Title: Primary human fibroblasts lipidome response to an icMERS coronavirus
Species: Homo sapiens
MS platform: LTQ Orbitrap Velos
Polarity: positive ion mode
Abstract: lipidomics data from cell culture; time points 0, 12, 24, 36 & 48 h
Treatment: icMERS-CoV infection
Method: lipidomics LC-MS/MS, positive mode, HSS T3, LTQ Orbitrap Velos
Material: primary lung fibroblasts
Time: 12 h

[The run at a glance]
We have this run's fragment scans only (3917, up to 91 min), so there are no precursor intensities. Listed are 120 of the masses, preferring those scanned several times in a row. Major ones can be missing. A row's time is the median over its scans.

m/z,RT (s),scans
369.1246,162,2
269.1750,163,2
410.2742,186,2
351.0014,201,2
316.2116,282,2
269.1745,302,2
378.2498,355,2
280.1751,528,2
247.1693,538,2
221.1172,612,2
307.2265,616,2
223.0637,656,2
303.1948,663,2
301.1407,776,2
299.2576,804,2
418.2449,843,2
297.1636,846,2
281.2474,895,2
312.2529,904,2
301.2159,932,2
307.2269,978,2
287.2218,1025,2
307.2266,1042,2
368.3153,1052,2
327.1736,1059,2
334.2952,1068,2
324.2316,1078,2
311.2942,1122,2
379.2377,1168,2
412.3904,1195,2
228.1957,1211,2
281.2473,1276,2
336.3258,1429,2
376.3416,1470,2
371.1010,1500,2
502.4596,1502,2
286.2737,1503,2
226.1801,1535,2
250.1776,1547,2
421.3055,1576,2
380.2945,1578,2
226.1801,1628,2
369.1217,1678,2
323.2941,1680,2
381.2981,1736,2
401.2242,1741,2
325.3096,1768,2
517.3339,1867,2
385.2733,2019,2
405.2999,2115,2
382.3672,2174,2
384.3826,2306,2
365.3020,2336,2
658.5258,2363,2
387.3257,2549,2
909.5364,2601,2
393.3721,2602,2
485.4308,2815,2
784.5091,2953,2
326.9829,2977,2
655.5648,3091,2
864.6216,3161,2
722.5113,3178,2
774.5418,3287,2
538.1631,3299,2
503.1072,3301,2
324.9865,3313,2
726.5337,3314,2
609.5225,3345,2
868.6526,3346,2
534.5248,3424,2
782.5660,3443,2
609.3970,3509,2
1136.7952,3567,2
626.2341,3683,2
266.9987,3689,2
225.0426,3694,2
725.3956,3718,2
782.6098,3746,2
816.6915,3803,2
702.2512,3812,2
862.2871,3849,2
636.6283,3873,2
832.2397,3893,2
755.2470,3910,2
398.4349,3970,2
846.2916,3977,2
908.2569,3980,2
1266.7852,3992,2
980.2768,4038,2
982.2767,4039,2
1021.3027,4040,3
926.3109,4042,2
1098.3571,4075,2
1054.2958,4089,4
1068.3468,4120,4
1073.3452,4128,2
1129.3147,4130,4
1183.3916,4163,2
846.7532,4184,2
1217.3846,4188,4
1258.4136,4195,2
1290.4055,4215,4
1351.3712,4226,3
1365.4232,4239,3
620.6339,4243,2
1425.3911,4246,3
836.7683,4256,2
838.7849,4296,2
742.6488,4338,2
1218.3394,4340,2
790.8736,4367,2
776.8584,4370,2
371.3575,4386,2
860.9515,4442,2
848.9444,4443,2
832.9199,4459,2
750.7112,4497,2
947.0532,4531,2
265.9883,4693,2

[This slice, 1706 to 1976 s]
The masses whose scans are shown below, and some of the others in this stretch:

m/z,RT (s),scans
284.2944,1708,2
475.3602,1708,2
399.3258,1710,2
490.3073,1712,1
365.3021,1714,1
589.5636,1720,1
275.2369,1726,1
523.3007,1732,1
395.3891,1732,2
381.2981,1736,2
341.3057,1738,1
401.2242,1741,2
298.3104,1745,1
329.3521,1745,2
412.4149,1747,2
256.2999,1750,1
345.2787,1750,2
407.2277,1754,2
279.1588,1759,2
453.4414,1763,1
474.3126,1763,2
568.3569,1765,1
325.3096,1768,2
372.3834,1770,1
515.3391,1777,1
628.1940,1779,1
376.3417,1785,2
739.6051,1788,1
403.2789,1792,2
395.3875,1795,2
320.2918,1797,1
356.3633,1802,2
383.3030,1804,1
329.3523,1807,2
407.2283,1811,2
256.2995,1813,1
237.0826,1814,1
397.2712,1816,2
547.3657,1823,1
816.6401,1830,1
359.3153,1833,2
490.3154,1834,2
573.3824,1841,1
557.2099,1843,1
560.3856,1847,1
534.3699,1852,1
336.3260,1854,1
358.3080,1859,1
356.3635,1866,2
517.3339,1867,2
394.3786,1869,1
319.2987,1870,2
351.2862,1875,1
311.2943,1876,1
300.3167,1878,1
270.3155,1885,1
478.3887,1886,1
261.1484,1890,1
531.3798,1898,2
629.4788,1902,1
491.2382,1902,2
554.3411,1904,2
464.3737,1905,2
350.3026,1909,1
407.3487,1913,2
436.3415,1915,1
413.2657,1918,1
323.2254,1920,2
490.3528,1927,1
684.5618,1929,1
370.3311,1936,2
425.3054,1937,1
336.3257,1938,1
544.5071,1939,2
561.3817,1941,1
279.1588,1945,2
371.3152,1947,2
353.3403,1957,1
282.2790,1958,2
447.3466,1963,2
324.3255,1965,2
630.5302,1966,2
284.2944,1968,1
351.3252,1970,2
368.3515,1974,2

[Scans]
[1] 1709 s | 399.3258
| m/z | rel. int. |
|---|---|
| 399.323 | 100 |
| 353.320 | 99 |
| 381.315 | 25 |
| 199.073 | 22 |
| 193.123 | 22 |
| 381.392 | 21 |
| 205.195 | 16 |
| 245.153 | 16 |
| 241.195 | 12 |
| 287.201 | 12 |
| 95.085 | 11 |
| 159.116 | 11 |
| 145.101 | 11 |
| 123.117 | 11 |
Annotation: Ion formula probably C27H43O2+. (p = 0.76).
Peak formulas, by exact mass: 95.085 = C7H11+; 123.117 = C9H15+; 145.101 = C11H13+; 159.116 = C12H15+; 193.123 = C12H17O2+; 205.195 = C15H25+; 241.195 = C18H25+; 245.153 = C16H21O2+; 287.201 = C19H27O2+; 353.320 = C26H41+; 381.315 = C27H41O+; 399.323 = precursor

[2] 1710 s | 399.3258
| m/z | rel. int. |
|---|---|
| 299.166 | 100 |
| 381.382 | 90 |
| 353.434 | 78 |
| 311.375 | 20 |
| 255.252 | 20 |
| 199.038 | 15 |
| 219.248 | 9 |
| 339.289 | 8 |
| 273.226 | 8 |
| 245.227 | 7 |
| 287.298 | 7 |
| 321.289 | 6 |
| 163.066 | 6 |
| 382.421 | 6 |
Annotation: Ion formula probably C27H43O2+. This scan alone may not settle the call. Much of the strong signal is not assigned to this ion.

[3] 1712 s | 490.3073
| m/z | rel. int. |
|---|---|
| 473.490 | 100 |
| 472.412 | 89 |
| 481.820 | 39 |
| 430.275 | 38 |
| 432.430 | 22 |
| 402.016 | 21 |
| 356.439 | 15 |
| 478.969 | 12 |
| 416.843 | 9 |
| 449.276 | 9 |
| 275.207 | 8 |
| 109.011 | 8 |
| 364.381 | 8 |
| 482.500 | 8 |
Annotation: Ion formula probably C28H45NO4P+. Another ion of the same compound would help confirm this. Much of the strong signal is not assigned to this ion.

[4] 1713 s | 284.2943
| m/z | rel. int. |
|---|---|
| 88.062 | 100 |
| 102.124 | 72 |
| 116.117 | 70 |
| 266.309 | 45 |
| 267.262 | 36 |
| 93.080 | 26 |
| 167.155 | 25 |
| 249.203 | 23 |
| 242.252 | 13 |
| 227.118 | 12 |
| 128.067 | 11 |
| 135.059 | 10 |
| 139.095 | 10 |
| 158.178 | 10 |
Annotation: Ion formula probably C18H38NO+. Much of the strong signal is not assigned to this ion.

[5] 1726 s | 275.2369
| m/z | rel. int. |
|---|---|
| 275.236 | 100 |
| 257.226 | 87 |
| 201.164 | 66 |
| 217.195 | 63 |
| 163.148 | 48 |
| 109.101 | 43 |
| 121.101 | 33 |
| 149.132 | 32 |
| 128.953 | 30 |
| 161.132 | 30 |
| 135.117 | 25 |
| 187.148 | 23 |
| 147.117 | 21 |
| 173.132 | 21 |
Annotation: Ion formula C19H31O+; adduct and structure open. (p = 1.00).
Candidates for C19H30O [M+H]+, with the chance of each: Androstenol, CC12C=CCC1C1CCC3CC(O)CCC3(C)C1CC2 (0.23); C=C1CCCC2(C)C1CCC13CCC(CC12)C(C)(O)C3 (0.04); other (0.73)
Peak formulas, by exact mass: 109.101 = C8H13+; 121.101 = C9H13+; 135.117 = C10H15+; 147.117 = C11H15+; 149.132 = C11H17+; 161.132 = C12H17+; 163.148 = C12H19+; 173.132 = C13H17+; 187.148 = C14H19+; 201.164 = C15H21+; 217.195 = C16H25+; 257.226 = C19H29+; 275.236 = precursor

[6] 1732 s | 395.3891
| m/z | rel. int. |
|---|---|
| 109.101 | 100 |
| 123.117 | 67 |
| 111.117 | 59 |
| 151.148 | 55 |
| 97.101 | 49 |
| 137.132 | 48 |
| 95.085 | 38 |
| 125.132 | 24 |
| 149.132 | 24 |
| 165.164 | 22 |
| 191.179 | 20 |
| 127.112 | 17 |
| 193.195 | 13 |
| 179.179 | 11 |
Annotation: Ion C26H51O2+, likely [M+H]+ of C26H50O2; structure open. (p = 0.80).
Peak formulas, by exact mass: 95.085 = C7H11+; 97.101 = C7H13+; 109.101 = C8H13+; 111.117 = C8H15+; 123.117 = C9H15+; 125.132 = C9H17+; 127.112 = C8H15O+; 137.132 = C10H17+; 149.132 = C11H17+; 151.148 = C11H19+; 165.164 = C12H21+; 179.179 = C13H23+; 191.179 = C14H23+; 193.195 = C14H25+

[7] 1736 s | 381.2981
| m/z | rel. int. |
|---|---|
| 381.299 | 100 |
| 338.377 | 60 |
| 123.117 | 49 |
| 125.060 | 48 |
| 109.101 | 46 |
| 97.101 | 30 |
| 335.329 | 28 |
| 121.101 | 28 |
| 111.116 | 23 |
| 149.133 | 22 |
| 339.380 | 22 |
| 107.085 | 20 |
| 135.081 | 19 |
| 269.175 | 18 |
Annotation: Ion formula probably C21H42NaO4+. This scan alone may not settle the call. (p = 0.76).
Peak formulas, by exact mass: 97.101 = C7H13+; 107.085 = C8H11+; 109.101 = C8H13+; 111.116 = C8H15+; 121.101 = C9H13+; 123.117 = C9H15+; 125.060 = C7H9O2+; 135.081 = C9H11O+; 149.133 = C11H17+; 381.299 = precursor

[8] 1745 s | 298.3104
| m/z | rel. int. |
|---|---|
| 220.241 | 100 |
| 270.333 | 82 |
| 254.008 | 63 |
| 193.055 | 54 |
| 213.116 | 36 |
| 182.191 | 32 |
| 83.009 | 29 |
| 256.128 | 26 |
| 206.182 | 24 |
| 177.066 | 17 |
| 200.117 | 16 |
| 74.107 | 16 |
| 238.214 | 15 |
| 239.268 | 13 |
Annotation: Ion C19H40NO+, likely [M+H]+ of C19H39NO; structure open. Much of the strong signal is not assigned to this ion.

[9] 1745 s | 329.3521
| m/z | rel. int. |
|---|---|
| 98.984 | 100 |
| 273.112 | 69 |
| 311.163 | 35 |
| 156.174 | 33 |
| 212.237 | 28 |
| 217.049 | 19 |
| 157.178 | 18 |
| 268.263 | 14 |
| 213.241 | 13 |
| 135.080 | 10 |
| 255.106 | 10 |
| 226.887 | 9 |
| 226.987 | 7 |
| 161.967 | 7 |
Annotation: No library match. Formula: undetermined. Small ions: 156.174 C10H22N+.

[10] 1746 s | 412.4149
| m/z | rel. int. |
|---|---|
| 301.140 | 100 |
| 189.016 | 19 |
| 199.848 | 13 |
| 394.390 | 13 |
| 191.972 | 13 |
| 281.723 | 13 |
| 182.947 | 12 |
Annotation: Ion formula probably C26H54NO2+. This scan alone may not settle the call. Much of the strong signal is not assigned to this ion.

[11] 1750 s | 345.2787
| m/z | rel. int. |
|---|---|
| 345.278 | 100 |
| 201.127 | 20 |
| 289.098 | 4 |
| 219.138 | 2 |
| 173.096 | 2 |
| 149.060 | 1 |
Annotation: Ion formula C23H37O2+; adduct and structure open. (p = 0.97).
Peak formulas, by exact mass: 149.060 = C9H9O2+; 173.096 = C12H13O+; 201.127 = C14H17O+; 219.138 = C14H19O2+; 345.278 = precursor

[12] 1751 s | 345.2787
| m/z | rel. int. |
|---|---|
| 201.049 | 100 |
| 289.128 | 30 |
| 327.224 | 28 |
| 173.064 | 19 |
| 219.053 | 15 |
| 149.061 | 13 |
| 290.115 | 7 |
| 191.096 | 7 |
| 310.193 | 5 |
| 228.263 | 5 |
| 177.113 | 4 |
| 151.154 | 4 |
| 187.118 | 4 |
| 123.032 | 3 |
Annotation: Ion formula C23H37O2+; adduct and structure open. This scan alone may not settle the call. Much of the strong signal is not assigned to this ion.

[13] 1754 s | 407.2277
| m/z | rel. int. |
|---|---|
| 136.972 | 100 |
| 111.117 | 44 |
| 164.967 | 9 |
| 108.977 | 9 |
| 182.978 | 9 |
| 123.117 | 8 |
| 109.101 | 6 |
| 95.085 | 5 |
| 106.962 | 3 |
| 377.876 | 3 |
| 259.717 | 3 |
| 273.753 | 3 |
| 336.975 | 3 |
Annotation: Ion C20H39O4S2+, likely [M+H]+ of C20H38O4S2; structure open. (p = 0.95).
Candidates for C20H38O4S2 [M+H]+, with the chance of each: CCCCC(CC)COC(=O)CSSCC(=O)OCC(CC)CCCC (0.26); CC(C)CCCCCOC(=O)CSSCC(=O)OCCCCCC(C)C (0.12); octyl 2-[(2-octoxy-2-oxoethyl)disulfanyl]acetate, CCCCCCCCOC(=O)CSSCC(=O)OCCCCCCCC (0.06); other (0.56)
Peak formulas, by exact mass: 95.085 = C7H11+; 108.977 = C2H5OS2+; 109.101 = C8H13+; 111.117 = C8H15+; 123.117 = C9H15+; 136.972 = C3H5O2S2+; 164.967 = C4H5O3S2+; 182.978 = C4H7O4S2+

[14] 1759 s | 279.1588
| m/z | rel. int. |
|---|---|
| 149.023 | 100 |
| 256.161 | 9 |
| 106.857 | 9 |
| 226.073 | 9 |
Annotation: Ion C16H23O4+, likely [M+H]+ of C16H22O4; structure open. (p = 0.77).
Candidates for C16H22O4 [M+H]+, with the chance of each: Diisobutyl phthalate, CC(C)COC(=O)c1ccccc1C(=O)OCC(C)C (0.27); Octyl hydrogen phthalate, CCCCCCCCOC(=O)c1ccccc1C(=O)O (0.06); Dibutyl phthalate, CCCCOC(=O)c1ccccc1C(=O)OCCCC (0.06); other (0.61)
Peak formulas, by exact mass: 149.023 = C8H5O3+

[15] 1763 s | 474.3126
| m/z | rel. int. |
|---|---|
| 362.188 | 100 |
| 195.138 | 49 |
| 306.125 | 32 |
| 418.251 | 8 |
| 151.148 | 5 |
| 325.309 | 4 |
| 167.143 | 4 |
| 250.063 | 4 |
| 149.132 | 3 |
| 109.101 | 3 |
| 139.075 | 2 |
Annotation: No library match. Tentative formulas, best first: C28H45NO3P+, score 0.15.

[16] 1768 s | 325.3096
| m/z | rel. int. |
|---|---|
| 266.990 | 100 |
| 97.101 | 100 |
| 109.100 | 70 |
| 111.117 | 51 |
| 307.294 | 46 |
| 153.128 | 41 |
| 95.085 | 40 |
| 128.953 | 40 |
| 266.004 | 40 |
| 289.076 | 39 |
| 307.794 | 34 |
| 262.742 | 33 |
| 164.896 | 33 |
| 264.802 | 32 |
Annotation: Ion formula probably C21H41O2+.

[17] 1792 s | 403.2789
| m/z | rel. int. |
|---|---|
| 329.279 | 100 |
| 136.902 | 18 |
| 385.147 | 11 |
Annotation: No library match. Tentative formulas, best first: C20H39N2O6+, score 0.10. Neutral losses: C2H2O3 to 329.279.

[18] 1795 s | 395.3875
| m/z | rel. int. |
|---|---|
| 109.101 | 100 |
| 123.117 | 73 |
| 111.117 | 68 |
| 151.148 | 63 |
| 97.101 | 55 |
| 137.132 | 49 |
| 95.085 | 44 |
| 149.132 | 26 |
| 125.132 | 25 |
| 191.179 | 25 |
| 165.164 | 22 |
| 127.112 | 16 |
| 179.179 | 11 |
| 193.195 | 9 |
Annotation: Ion C26H51O2+, likely [M+H]+ of C26H50O2; structure open. (p = 0.80).
Peak formulas, by exact mass: 95.085 = C7H11+; 97.101 = C7H13+; 109.101 = C8H13+; 111.117 = C8H15+; 123.117 = C9H15+; 125.132 = C9H17+; 127.112 = C8H15O+; 137.132 = C10H17+; 149.132 = C11H17+; 151.148 = C11H19+; 165.164 = C12H21+; 179.179 = C13H23+; 191.179 = C14H23+; 193.195 = C14H25+

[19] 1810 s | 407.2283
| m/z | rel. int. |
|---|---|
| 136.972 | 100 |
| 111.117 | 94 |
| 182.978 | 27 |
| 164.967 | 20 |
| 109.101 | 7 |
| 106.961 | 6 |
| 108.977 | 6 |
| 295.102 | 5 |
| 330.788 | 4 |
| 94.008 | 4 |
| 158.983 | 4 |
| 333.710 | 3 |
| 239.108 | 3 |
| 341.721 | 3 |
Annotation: Ion C20H39O4S2+, likely [M+H]+ of C20H38O4S2; structure open. (p = 0.96).
Candidates for C20H38O4S2 [M+H]+, with the chance of each: CCCCC(CC)COC(=O)CSSCC(=O)OCC(CC)CCCC (0.26); CC(C)CCCCCOC(=O)CSSCC(=O)OCCCCCC(C)C (0.12); octyl 2-[(2-octoxy-2-oxoethyl)disulfanyl]acetate, CCCCCCCCOC(=O)CSSCC(=O)OCCCCCCCC (0.06); other (0.56)
Peak formulas, by exact mass: 106.961 = C2H3OS2+; 108.977 = C2H5OS2+; 109.101 = C8H13+; 111.117 = C8H15+; 136.972 = C3H5O2S2+; 164.967 = C4H5O3S2+; 182.978 = C4H7O4S2+; 295.102 = C12H23O4S2+

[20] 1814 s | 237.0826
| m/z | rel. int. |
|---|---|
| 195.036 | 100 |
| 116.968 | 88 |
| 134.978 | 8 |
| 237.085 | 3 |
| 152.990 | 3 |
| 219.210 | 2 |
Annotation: Reads as inorganic or metal-containing ion. (p = 0.93)

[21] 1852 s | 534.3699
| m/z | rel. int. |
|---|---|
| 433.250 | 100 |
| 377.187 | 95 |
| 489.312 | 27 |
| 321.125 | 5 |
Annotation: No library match. Tentative formulas, best first: C31H53NO4P+, score 0.27. Neutral losses: C2H7N to 489.312.

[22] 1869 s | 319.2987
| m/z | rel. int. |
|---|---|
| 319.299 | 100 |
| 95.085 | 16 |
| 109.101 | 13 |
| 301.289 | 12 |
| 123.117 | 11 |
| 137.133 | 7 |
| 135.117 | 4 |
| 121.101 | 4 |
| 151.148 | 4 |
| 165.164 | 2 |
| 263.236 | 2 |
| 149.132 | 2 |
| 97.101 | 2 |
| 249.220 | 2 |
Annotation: Ion formula C22H39O+; adduct and structure open. (p = 1.00).
Peak formulas, by exact mass: 95.085 = C7H11+; 97.101 = C7H13+; 109.101 = C8H13+; 121.101 = C9H13+; 123.117 = C9H15+; 135.117 = C10H15+; 137.133 = C10H17+; 149.132 = C11H17+; 151.148 = C11H19+; 165.164 = C12H21+; 249.220 = C17H29O+; 263.236 = C18H31O+; 301.289 = C22H37+; 319.299 = precursor

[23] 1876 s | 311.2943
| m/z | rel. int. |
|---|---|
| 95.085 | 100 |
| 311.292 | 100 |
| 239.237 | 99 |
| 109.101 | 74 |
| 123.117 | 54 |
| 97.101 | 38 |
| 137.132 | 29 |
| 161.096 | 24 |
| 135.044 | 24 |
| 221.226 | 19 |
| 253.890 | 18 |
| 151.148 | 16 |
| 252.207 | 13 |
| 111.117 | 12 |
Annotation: Ion formula C20H39O2+; adduct and structure open. (p = 0.91).
Peak formulas, by exact mass: 95.085 = C7H11+; 97.101 = C7H13+; 109.101 = C8H13+; 111.117 = C8H15+; 123.117 = C9H15+; 137.132 = C10H17+; 151.148 = C11H19+; 221.226 = C16H29+; 239.237 = C16H31O+; 311.292 = precursor

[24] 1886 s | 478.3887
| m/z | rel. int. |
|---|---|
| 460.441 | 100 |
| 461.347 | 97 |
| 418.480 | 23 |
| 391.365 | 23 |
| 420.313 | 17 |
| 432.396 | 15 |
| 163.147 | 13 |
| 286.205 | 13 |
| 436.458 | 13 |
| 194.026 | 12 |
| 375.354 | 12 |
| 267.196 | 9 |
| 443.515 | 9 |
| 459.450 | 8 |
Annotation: Ion formula probably C29H52NO4+.

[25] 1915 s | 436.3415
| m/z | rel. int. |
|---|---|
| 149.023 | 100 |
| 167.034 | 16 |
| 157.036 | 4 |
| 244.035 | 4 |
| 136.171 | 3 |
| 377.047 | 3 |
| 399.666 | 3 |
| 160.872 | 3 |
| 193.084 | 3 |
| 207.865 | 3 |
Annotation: Ion formula C26H46NO4+; adduct and structure open. (p = 0.94). Likely class: Benzene and substituted derivatives.
Candidates for C26H42O4 [M+NH4]+, with the chance of each: Dinonyl phthalate, CCCCCCCCCOC(=O)c1ccccc1C(=O)OCCCCCCCCC (0.17); 2-octadecoxycarbonylbenzoic acid, CCCCCCCCCCCCCCCCCCOC(=O)c1ccccc1C(=O)O (0.09); Octyl decyl phthalate, CCCCCCCCCCOC(=O)c1ccccc1C(=O)OCCCCCCCC (0.07); Di(2,6-dimethyl-4-heptyl) phthalate, CC(C)CC(CC(C)C)OC(=O)c1ccccc1C(=O)OC(CC(C)C)CC(C)C (0.03); other (0.64)
Peak formulas, by exact mass: 149.023 = C8H5O3+; 167.034 = C8H7O4+

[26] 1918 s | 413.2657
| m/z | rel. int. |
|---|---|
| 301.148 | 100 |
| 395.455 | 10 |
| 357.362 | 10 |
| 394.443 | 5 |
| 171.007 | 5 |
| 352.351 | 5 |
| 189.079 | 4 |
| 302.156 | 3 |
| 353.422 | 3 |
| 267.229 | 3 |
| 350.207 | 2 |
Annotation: Ion formula probably C24H38NaO4+. Much of the strong signal is not assigned to this ion.

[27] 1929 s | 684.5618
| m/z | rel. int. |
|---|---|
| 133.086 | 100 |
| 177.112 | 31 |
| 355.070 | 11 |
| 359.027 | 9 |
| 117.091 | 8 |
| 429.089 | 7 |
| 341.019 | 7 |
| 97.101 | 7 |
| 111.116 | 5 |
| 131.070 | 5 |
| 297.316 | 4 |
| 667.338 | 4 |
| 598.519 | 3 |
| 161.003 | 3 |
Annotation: Tentatively CCCCCCCCCCCCCCCCCCOCCOCCOCCOCCOCCOCCOCCOCCOCCO or a related isomer (C36H74O10, [M+NH4]+). (p = 0.61).
Peak formulas, by exact mass: 97.101 = C7H13+; 111.116 = C8H15+; 117.091 = C6H13O2+; 131.070 = C6H11O3+; 297.316 = C20H41O+

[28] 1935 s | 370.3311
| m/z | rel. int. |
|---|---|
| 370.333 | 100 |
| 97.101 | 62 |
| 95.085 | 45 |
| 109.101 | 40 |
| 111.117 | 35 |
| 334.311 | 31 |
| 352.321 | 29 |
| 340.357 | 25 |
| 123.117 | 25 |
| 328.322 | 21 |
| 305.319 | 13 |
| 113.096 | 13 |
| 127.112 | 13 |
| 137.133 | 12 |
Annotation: Ion C22H44NO3+, likely [M+H]+ of C22H43NO3; structure open. (p = 0.94).
Peak formulas, by exact mass: 95.085 = C7H11+; 97.101 = C7H13+; 109.101 = C8H13+; 111.117 = C8H15+; 113.096 = C7H13O+; 123.117 = C9H15+; 127.112 = C8H15O+; 137.133 = C10H17+; 328.322 = C20H42NO2+; 334.311 = C22H40NO+; 352.321 = C22H42NO2+; 370.333 = precursor

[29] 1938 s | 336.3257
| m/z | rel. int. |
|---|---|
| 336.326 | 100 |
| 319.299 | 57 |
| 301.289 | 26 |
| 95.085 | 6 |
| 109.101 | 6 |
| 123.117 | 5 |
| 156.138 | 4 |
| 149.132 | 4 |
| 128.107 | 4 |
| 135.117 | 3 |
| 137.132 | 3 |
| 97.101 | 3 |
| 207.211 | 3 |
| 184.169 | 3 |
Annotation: Ion formula C22H42NO+; adduct and structure open. (p = 0.99).
Peak formulas, by exact mass: 95.085 = C7H11+; 97.101 = C7H13+; 109.101 = C8H13+; 123.117 = C9H15+; 128.107 = C7H14NO+; 135.117 = C10H15+; 137.132 = C10H17+; 149.132 = C11H17+; 156.138 = C9H18NO+; 184.169 = C11H22NO+; 207.211 = C15H27+; 301.289 = C22H37+; 319.299 = C22H39O+; 336.326 = precursor

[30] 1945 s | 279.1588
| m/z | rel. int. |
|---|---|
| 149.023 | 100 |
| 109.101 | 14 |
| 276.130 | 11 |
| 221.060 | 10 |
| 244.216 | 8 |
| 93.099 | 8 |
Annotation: Ion C16H23O4+, likely [M+H]+ of C16H22O4; structure open. (p = 0.96). Likely class: Benzene and substituted derivatives.
Peak formulas, by exact mass: 109.101 = C8H13+; 149.023 = C8H5O3+

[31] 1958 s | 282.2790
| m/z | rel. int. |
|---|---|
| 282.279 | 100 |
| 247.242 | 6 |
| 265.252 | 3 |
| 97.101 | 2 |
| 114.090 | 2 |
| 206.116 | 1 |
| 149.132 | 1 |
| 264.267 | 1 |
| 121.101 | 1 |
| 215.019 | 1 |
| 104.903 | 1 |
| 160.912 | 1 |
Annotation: Ion formula C18H36NO+; adduct and structure open. (p = 1.00).
Peak formulas, by exact mass: 97.101 = C7H13+; 114.090 = C6H12NO+; 121.101 = C9H13+; 149.132 = C11H17+; 247.242 = C18H31+; 264.267 = C18H34N+; 265.252 = C18H33O+; 282.279 = precursor

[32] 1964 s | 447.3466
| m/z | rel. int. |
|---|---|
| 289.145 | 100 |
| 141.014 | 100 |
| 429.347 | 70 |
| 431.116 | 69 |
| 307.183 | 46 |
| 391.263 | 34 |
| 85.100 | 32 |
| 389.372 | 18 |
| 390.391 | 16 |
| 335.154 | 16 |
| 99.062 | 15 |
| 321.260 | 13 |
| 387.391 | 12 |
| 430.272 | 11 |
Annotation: Ion formula probably C28H47O4+. Much of the strong signal is not assigned to this ion.

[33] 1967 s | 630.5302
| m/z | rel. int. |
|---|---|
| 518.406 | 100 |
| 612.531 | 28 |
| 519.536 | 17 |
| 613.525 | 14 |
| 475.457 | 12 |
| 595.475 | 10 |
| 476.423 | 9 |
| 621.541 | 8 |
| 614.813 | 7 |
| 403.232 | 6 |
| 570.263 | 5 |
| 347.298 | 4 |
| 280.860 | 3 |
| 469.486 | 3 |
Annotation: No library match. Tentative formulas, best first: C36H72NO7+, score 0.15.

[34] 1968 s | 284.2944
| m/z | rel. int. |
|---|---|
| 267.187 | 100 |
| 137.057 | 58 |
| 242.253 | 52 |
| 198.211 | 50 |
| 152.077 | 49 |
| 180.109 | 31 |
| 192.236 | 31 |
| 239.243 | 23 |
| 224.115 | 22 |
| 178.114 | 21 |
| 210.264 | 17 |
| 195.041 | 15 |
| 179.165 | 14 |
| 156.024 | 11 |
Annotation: Ion formula probably C18H38NO+. Much of the strong signal is not assigned to this ion.

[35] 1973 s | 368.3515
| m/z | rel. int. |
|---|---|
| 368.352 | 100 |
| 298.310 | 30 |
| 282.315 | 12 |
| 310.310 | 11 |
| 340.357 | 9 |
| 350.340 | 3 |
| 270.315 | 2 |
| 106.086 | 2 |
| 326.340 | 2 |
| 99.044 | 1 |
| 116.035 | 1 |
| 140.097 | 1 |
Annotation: Ion formula C23H46NO2+; adduct and structure open. (p = 0.99).
Peak formulas, by exact mass: 106.086 = C4H12NO2+; 270.315 = C18H40N+; 282.315 = C19H40N+; 298.310 = C19H40NO+; 310.310 = C20H40NO+; 326.340 = C21H44NO+; 340.357 = C22H46NO+; 350.340 = C23H44NO+; 368.352 = precursor

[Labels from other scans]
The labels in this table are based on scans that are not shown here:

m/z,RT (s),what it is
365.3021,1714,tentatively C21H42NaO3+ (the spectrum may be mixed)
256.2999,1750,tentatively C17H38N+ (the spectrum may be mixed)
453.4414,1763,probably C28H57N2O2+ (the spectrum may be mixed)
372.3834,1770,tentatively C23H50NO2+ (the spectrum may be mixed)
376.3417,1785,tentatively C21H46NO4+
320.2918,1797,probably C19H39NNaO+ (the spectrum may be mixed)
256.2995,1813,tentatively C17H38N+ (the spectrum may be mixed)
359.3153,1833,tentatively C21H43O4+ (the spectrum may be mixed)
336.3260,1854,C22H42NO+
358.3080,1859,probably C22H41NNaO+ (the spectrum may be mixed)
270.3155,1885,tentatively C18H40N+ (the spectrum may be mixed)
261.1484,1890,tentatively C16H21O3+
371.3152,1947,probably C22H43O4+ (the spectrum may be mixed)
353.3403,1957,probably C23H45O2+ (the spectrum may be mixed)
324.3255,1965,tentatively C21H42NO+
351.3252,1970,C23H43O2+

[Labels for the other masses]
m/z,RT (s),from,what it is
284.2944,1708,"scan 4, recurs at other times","tentatively C18H38NO+ (the spectrum may be mixed) (perhaps background, or a peak's tail)"
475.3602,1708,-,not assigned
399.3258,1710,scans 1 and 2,tentatively C27H43O2+
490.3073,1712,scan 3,tentatively C28H45NO4P+ (the spectrum may be mixed)
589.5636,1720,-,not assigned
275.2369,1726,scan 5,C19H31O+
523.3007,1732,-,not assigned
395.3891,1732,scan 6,probably C26H50O2 [M+H]+
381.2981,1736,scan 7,tentatively C21H42NaO4+
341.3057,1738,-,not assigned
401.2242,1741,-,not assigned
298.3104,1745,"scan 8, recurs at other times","probably C19H39NO [M+H]+ (the spectrum may be mixed) (perhaps background, or a peak's tail)"
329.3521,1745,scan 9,not assigned
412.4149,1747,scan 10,tentatively C26H54NO2+ (the spectrum may be mixed)
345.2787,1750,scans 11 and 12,C23H37O2+
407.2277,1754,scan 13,probably C20H38O4S2 [M+H]+
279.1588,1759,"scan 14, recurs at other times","probably C16H22O4 [M+H]+ (perhaps background, or a peak's tail)"
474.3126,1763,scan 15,not assigned
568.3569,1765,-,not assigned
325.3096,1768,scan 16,tentatively C21H41O2+
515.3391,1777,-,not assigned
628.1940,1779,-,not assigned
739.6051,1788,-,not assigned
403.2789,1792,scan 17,not assigned
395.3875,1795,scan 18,probably C26H50O2 [M+H]+
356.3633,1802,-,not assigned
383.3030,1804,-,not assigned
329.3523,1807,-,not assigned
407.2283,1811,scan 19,probably C20H38O4S2 [M+H]+
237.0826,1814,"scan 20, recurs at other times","probably an inorganic or metal-containing ion (perhaps background, or a peak's tail)"
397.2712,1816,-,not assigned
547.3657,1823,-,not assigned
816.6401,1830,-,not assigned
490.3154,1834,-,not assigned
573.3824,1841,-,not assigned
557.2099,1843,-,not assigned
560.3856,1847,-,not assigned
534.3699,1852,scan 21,not assigned
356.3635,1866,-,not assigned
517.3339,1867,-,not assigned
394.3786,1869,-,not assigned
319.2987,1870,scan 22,C22H39O+
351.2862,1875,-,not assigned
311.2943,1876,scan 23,C20H39O2+
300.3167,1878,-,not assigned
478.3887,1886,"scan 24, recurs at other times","tentatively C29H52NO4+ (perhaps background, or a peak's tail)"
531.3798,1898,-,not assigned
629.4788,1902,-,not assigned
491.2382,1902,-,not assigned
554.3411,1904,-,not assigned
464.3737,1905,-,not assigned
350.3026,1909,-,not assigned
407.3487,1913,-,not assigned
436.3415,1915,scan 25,C26H46NO4+
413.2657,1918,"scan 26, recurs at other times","tentatively C24H38NaO4+ (the spectrum may be mixed) (perhaps background, or a peak's tail)"
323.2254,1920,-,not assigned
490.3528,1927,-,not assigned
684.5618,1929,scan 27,"tentatively CCCCCCCCCCCCCCCCCCOCCOCCOCCOCCOCCOCCOCCOCCOCCO or an isomer, C36H74O10 [M+NH4]+, usually a lab contaminant"
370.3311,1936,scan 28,probably C22H43NO3 [M+H]+
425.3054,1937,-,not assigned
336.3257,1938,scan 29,C22H42NO+
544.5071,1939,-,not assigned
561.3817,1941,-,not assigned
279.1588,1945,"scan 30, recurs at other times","probably C16H22O4 [M+H]+ (perhaps background, or a peak's tail)"
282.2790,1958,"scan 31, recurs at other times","C18H36NO+ (perhaps background, or a peak's tail)"
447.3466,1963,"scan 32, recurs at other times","tentatively C28H47O4+ (the spectrum may be mixed) (perhaps background, or a peak's tail)"
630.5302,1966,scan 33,not assigned
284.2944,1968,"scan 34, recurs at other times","tentatively C18H38NO+ (the spectrum may be mixed) (perhaps background, or a peak's tail)"
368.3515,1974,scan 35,C23H46NO2+